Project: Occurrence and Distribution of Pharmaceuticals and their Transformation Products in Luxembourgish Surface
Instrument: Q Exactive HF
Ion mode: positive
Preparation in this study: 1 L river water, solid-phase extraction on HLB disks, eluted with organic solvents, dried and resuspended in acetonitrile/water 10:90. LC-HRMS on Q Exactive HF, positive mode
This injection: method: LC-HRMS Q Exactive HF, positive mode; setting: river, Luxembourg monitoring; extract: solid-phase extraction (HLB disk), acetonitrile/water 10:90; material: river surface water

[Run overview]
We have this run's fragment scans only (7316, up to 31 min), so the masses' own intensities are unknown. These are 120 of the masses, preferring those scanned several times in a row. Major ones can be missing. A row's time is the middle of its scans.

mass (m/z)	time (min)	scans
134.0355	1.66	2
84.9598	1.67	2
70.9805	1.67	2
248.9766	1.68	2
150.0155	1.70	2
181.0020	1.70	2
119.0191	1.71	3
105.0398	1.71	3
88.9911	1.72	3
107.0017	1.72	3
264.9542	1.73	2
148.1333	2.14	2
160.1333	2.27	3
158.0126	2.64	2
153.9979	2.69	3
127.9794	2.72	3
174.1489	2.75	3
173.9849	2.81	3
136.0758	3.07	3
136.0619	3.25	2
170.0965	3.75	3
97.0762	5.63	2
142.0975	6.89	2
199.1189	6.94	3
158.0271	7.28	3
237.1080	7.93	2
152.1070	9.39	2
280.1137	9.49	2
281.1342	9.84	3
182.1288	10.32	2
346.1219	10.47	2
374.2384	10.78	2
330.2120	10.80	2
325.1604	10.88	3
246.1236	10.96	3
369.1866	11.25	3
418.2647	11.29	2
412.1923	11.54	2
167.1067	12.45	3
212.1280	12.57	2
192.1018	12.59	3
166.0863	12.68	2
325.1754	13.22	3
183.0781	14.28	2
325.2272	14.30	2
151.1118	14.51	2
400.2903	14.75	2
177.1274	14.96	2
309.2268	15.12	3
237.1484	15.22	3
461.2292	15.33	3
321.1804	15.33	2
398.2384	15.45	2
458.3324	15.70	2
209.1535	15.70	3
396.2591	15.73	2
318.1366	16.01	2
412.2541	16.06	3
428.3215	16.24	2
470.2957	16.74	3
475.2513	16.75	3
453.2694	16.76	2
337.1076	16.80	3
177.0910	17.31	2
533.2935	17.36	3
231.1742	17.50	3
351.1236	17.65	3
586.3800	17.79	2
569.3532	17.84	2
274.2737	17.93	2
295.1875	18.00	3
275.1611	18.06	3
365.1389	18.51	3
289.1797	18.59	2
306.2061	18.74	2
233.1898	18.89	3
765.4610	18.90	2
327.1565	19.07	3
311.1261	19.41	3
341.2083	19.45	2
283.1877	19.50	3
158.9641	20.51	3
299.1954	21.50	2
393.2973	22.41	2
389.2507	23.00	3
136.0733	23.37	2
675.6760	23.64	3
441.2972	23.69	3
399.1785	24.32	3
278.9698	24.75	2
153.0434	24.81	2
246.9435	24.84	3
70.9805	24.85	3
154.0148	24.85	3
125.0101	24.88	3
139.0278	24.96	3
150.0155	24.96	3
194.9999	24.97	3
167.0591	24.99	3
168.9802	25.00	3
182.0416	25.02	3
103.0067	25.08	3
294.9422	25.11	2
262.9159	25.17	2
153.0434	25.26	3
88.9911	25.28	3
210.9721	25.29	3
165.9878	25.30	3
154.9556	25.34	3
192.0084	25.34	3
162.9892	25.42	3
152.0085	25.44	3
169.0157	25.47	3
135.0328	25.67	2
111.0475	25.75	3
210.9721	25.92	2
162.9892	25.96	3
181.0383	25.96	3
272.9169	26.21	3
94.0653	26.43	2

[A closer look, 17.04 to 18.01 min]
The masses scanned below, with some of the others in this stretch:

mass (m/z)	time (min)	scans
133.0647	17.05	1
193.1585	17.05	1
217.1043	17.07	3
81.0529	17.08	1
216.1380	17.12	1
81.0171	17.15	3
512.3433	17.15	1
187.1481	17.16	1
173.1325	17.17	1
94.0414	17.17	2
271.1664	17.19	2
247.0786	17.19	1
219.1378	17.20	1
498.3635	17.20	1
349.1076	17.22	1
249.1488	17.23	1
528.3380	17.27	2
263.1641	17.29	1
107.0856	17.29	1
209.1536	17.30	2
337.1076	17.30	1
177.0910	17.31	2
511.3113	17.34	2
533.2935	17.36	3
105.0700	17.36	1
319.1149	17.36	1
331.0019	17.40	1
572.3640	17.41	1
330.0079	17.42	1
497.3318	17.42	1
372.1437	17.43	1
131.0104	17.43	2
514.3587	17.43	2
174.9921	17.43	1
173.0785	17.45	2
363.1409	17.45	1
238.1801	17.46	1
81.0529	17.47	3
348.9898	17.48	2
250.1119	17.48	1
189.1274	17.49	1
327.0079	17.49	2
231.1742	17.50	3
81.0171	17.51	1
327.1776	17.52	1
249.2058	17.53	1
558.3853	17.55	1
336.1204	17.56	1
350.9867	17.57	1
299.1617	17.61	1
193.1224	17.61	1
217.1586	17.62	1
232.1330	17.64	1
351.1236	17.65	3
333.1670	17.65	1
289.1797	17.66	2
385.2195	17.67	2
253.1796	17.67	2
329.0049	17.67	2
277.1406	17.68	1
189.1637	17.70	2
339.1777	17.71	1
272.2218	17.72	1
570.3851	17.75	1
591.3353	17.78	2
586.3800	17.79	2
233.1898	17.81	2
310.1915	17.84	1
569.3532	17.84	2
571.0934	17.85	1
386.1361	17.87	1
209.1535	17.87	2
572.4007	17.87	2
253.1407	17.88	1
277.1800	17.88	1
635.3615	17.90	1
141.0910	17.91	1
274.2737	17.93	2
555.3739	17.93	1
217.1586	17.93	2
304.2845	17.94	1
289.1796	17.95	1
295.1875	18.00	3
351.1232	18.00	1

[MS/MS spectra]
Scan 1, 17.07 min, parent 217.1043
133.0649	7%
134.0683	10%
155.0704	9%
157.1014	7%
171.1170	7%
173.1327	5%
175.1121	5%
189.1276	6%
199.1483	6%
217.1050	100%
By mass alone: 171.1170 C13H15+, 157.1014 C12H13+.

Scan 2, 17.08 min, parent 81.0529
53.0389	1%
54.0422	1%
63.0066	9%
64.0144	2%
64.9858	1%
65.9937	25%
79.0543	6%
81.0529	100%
Ion formula probably C5H6N+. What was isolated is the M+1 isotope of that ion.

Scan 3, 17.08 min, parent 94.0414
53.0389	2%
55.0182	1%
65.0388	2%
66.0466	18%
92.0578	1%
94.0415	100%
Precursor loses CO to 66.0466. By mass alone: 65.0388 C5H5+, 53.0389 C4H5+.

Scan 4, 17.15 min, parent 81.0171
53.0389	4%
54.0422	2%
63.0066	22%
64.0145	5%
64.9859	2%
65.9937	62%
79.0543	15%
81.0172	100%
Precursor loses H2O to 63.0066.

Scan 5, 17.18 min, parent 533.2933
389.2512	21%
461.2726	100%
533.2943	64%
Ion C24H46NaO11+, likely [M+Na]+ of C24H46O11; structure open. Confidence 0.75.
Peaks: 389.2512 C18H38NaO7+ | 461.2726 C21H42NaO9+ | 533.2943 C24H46NaO11+ (precursor)

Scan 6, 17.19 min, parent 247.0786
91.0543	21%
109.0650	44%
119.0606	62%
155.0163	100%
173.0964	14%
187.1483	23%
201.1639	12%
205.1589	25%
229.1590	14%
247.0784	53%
By mass alone: 119.0606 C7H7N2+, 109.0650 C7H9O+, 91.0543 C7H7+. Possible markers: 91.0543 (benzyl or tropylium).

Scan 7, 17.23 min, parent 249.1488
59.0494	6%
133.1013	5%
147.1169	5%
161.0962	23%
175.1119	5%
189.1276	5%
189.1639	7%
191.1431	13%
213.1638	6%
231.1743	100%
Ion C15H21O3+, likely [M+H]+ of C15H20O3; structure open. Some main peaks are unassigned, so the spectrum may be mixed.

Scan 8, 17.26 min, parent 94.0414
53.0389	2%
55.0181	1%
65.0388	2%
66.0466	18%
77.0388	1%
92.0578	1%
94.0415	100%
Precursor loses CO to 66.0466. By mass alone: 65.0388 C5H5+, 53.0389 C4H5+.

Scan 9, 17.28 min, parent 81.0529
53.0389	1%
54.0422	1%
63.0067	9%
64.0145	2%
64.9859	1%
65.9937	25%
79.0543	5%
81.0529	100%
Ion formula probably C5H6N+. What was isolated is the M+1 isotope of that ion.

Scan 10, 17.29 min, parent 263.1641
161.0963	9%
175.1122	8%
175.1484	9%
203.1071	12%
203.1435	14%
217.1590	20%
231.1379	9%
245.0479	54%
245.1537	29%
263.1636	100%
Ion formula C16H23O3+; adduct and structure open. Confidence 1.00.
Peaks: 161.0963 C11H13O+ | 175.1122 C12H15O+ | 175.1484 C13H19+ | 203.1071 C13H15O2+ | 203.1435 C14H19O+ | 217.1590 C15H21O+ | 231.1379 C15H19O2+ | 245.1537 C16H21O2+ | 263.1636 C16H23O3+ (precursor)

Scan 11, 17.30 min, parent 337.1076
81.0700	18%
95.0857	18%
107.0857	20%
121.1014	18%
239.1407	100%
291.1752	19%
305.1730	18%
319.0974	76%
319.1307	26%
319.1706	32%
Precursor loses H2O to 319.0974. By mass alone: 121.1014 C9H13+, 107.0857 C8H11+, 95.0857 C7H11+, 81.0700 C6H9+.

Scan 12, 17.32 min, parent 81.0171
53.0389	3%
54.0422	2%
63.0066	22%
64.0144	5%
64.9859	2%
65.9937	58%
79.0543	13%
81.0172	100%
Precursor loses H2O to 63.0066.

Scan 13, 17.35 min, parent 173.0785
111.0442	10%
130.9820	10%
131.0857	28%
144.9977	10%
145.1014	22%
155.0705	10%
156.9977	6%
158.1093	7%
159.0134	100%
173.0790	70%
Ion formula probably C6H14NaO4+. Another ion of the same compound would help confirm this.

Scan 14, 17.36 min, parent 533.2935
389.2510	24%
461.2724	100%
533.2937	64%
Ion C24H46NaO11+, likely [M+Na]+ of C24H46O11; structure open. Confidence 0.75.
Peaks: 389.2510 C18H38NaO7+ | 461.2724 C21H42NaO9+ | 533.2937 C24H46NaO11+ (precursor)

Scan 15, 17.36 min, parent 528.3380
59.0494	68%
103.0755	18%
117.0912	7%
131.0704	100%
Ion C24H50NO11+, likely [M+NH4]+ of C24H46O11; structure open. Confidence 0.88.
Peaks: 59.0494 C3H7O+ | 103.0755 C5H11O2+ | 117.0912 C6H13O2+ | 131.0704 C6H11O3+

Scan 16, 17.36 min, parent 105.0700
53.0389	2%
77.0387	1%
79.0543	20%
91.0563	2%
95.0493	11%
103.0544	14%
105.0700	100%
Ion formula C8H9+; adduct and structure open.

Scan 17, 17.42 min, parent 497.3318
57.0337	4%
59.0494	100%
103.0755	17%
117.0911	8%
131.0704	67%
Ion formula C24H49O10+; adduct and structure open. Confidence 0.97.
Peaks: 59.0494 C3H7O+ | 103.0755 C5H11O2+ | 117.0911 C6H13O2+ | 131.0704 C6H11O3+

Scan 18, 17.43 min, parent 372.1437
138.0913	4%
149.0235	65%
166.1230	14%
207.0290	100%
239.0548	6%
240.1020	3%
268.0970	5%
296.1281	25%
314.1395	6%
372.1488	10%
Ion C20H22NO6+, likely [M+H]+ of C20H21NO6; structure open. Confidence 0.92.
Peaks: 138.0913 C8H12NO+ | 149.0235 C8H5O3+ | 166.1230 C10H16NO+ | 207.0290 C10H7O5+ | 239.0548 C11H11O6+ | 268.0970 C16H14NO3+ | 296.1281 C18H18NO3+ | 314.1395 C18H20NO4+ | 372.1488 C20H22NO6+ (precursor)
Possible structures for C20H21NO6 [M+H]+ (probability): CCN(CC)c1ccc(C(=O)c2ccccc2C(=O)OCC(=O)O)c(O)c1 (in silico) (0.22) | not listed (0.78)

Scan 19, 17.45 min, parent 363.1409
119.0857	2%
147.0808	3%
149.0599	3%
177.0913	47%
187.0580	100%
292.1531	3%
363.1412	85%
Ion C17H24NaO7+, likely [M+Na]+ of C17H24O7; structure open. Confidence 0.91.
Peaks: 177.0913 C11H13O2+ | 187.0580 C6H12NaO5+ | 363.1412 C17H24NaO7+ (precursor)

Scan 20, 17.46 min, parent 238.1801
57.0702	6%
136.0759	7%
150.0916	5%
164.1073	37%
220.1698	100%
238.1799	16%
Ion C14H24NO2+, likely [M+H]+ of C14H23NO2; structure open. Confidence 0.99.
Peaks: 57.0702 C4H9+ | 136.0759 C8H10NO+ | 150.0916 C9H12NO+ | 164.1073 C10H14NO+ | 220.1698 C14H22NO+ | 238.1799 C14H24NO2+ (precursor)

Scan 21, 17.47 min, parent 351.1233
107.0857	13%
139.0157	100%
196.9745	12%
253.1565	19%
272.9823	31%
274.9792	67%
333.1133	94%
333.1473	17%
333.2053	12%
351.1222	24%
Ion formula probably C21H19O5+. This scan alone may not settle the call.

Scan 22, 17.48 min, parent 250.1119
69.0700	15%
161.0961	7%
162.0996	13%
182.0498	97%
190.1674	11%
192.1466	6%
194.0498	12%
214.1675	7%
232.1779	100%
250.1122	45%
Precursor loses C4H8 to 194.0498, C5H8 to 182.0498. By mass alone: 69.0700 C5H9+.

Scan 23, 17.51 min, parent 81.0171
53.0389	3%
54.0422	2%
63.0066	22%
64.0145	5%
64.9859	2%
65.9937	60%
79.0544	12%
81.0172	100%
Precursor loses H2O to 63.0066.

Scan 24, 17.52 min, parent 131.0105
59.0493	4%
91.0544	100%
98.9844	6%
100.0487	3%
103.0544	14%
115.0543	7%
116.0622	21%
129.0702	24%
Reads as inorganic or metal-containing ion. This scan alone may not settle the call. Confidence 0.78.

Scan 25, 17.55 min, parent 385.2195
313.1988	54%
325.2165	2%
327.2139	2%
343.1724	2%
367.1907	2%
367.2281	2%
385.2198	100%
Formula candidates: C24H33O2S+, score 0.63; C18H34NaO7+, score 0.11.

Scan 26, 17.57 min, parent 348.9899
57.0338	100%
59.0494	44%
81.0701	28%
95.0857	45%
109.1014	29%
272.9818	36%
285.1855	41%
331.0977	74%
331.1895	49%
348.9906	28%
Ion formula probably C9H18Cl3NaO4P+. This scan alone may not settle the call.

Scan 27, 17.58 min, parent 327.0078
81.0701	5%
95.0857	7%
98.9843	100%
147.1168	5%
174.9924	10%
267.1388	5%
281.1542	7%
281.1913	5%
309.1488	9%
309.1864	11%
Ion formula C9H19Cl3O4P+; adduct and structure open. This scan alone may not settle the call. Confidence 0.96.
Peaks: 81.0701 C6H9+ | 95.0857 C7H11+

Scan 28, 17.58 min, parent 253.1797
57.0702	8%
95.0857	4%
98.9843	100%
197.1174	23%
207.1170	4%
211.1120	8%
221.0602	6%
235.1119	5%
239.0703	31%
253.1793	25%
Ion formula C15H25O3+; adduct and structure open. This scan alone may not settle the call.

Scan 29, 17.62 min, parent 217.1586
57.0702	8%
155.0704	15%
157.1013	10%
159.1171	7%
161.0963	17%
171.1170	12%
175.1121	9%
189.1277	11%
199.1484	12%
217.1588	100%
Ion formula C15H21O+; adduct and structure open. Confidence 1.00.
Peaks: 57.0702 C4H9+ | 157.1013 C12H13+ | 159.1171 C12H15+ | 161.0963 C11H13O+ | 171.1170 C13H15+ | 175.1121 C12H15O+ | 189.1277 C13H17O+ | 199.1484 C15H19+ | 217.1588 C15H21O+ (precursor)

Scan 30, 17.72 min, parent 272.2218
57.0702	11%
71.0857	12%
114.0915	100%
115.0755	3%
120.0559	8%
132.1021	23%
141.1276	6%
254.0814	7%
Ion C15H30NO3+, likely [M+H]+ of C15H29NO3; structure open. Confidence 0.99. Class: Fatty Acyls.
Peaks: 57.0702 C4H9+ | 71.0857 C5H11+ | 114.0915 C6H12NO+ | 132.1021 C6H14NO2+ | 141.1276 C9H17O+
Possible structures for C15H29NO3 [M+H]+ (probability): 6-(7-methyloctanoylamino)hexanoic acid, CC(C)CCCCCC(=O)NCCCCCC(=O)O (0.10) | not listed (0.90)

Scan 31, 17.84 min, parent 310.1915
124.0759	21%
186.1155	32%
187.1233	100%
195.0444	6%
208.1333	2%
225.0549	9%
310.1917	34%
Formula only (level 4): C19H23N3O, [M+H]+.
Peaks: 124.0759 C7H10NO+ | 186.1155 C12H14N2+• | 187.1233 C12H15N2+ | 310.1917 C19H24N3O+ (precursor)

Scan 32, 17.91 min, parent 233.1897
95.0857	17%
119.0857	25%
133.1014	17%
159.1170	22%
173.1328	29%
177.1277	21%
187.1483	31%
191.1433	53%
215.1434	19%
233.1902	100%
Ion formula C16H25O+; adduct and structure open. Confidence 1.00.
Peaks: 95.0857 C7H11+ | 119.0857 C9H11+ | 133.1014 C10H13+ | 159.1170 C12H15+ | 173.1328 C13H17+ | 177.1277 C12H17O+ | 187.1483 C14H19+ | 191.1433 C13H19O+ | 233.1902 C16H25O+ (precursor)

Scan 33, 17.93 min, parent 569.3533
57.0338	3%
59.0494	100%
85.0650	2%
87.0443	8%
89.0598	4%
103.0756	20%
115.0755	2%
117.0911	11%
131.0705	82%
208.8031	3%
Ion formula probably C27H53O12+. Confidence 0.83.
Peaks: 59.0494 C3H7O+ | 87.0443 C4H7O2+ | 103.0756 C5H11O2+ | 117.0911 C6H13O2+ | 131.0705 C6H11O3+

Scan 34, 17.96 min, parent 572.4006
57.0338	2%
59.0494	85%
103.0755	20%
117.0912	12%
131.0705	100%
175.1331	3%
Ion C27H58NO11+, likely [M+NH4]+ of C27H54O11; structure open. Confidence 0.99.
Peaks: 59.0494 C3H7O+ | 103.0755 C5H11O2+ | 117.0912 C6H13O2+ | 131.0705 C6H11O3+
Possible structures for C27H54O11 [M+NH4]+ (probability): CC(O)COC(C)COC(C)COC(C)COC(C)COC(C)COC(C)COC(C)COC(C)C(=O)O (in silico) (0.10) | CC(O)COC(C)COC(C)COC(C)C(=O)OC(C)COC(C)COC(C)COC(C)COC(C)CO (0.08) | CC(O)COC(C)COC(C)COC(C)COC(C)COC(C)COC(C)COC(C)COCCC(=O)O (0.07) | not listed (0.75)

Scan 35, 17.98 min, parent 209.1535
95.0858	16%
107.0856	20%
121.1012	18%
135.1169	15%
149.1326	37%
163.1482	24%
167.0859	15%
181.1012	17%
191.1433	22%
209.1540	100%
Ion formula C13H21O2+; adduct and structure open. Confidence 1.00.
Peaks: 95.0858 C7H11+ | 107.0856 C8H11+ | 121.1012 C9H13+ | 135.1169 C10H15+ | 149.1326 C11H17+ | 163.1482 C12H19+ | 191.1433 C13H19O+ | 209.1540 C13H21O2+ (precursor)

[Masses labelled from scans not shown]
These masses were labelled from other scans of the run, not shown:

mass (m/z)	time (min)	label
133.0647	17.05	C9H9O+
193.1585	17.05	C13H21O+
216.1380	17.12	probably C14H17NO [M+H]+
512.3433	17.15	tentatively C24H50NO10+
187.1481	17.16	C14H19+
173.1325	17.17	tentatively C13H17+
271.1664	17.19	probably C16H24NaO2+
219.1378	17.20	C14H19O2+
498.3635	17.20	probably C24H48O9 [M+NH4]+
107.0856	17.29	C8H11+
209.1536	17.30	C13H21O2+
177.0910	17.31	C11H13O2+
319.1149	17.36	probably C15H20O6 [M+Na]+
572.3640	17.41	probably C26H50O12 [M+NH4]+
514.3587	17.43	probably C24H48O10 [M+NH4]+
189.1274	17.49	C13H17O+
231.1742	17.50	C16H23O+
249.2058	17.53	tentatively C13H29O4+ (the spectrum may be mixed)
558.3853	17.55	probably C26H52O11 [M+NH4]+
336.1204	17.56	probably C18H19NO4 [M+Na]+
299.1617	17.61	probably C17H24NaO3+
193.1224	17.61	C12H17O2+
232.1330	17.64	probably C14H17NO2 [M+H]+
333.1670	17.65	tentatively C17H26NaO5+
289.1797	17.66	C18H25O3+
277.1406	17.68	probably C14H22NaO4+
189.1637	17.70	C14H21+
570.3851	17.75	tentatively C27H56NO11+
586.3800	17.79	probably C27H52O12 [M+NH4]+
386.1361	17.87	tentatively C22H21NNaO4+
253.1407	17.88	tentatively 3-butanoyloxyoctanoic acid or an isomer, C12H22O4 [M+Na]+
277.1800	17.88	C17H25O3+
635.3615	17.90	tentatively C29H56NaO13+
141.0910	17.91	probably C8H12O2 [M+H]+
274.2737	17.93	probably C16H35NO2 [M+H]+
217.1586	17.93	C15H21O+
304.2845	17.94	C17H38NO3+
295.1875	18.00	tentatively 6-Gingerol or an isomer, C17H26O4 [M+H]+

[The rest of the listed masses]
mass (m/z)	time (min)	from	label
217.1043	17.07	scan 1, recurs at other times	unknown (perhaps background, or a peak's tail)
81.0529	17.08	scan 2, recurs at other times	perhaps an isotope peak of C5H6N+ (perhaps background, or a peak's tail)
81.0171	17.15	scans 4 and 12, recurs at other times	unknown (perhaps background, or a peak's tail)
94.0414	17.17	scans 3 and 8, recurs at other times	unknown (perhaps background, or a peak's tail)
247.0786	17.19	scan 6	unknown
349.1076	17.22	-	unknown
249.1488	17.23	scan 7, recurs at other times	probably C15H20O3 [M+H]+ (the spectrum may be mixed) (perhaps background, or a peak's tail)
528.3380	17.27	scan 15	probably C24H46O11 [M+NH4]+
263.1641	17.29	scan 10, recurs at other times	C16H23O3+ (perhaps background, or a peak's tail)
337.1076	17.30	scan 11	unknown
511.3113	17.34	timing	probably [M+H]+ of the molecule that gives 528.3380 (C24H46O11)
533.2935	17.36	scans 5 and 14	probably C24H46O11 [M+Na]+
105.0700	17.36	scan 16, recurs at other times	probably C8H9+ (perhaps background, or a peak's tail)
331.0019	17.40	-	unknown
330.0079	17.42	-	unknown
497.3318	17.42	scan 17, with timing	probably [M+H]+ of the molecule that gives 514.3587 (C24H48O10)
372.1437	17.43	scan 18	probably C20H21NO6 [M+H]+
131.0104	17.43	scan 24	probably an inorganic or metal-containing ion
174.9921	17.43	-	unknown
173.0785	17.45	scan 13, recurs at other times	tentatively C6H14NaO4+ (perhaps background, or a peak's tail)
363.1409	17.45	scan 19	probably C17H24O7 [M+Na]+
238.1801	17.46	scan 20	probably C14H23NO2 [M+H]+
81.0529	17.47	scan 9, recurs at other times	perhaps an isotope peak of C5H6N+ (perhaps background, or a peak's tail)
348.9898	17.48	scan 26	tentatively C9H18Cl3NaO4P+
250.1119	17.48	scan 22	unknown
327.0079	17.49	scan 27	probably C9H19Cl3O4P+
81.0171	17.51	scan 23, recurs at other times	unknown (perhaps background, or a peak's tail)
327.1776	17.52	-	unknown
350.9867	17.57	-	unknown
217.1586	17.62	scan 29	C15H21O+
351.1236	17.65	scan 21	tentatively C21H19O5+
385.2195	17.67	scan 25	unknown
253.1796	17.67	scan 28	probably C15H25O3+
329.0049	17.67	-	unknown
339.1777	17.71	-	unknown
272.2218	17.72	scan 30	probably C15H29NO3 [M+H]+
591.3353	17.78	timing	probably [M+Na]+ of the molecule that gives 586.3800 (C27H52O12)
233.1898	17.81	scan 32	C16H25O+
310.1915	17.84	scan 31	probably C19H23N3O [M+H]+
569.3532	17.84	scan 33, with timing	probably [M+H]+ of the molecule that gives 586.3800 (C27H52O12)
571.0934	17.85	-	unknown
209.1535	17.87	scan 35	C13H21O2+
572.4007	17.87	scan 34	probably C27H54O11 [M+NH4]+
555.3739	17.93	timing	probably [M+H]+ of the molecule that gives 572.4007 (C27H54O11)
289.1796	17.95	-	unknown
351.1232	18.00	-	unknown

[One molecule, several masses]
- At 17.27 min, 2 masses probably come from one molecule, C24H46O11: 528.3380 [M+NH4]+ and 511.3113 [M+H]+.
- At 17.43 min, 2 masses probably come from one molecule, C24H48O10: 514.3587 [M+NH4]+ and 497.3318 [M+H]+.
- At 17.79 min, 3 masses probably come from one molecule, C27H52O12: 586.3800 [M+NH4]+, 569.3532 [M+H]+ and 591.3353 [M+Na]+.
- At 17.87 min, 2 masses probably come from one molecule, C27H54O11: 572.4007 [M+NH4]+ and 555.3739 [M+H]+.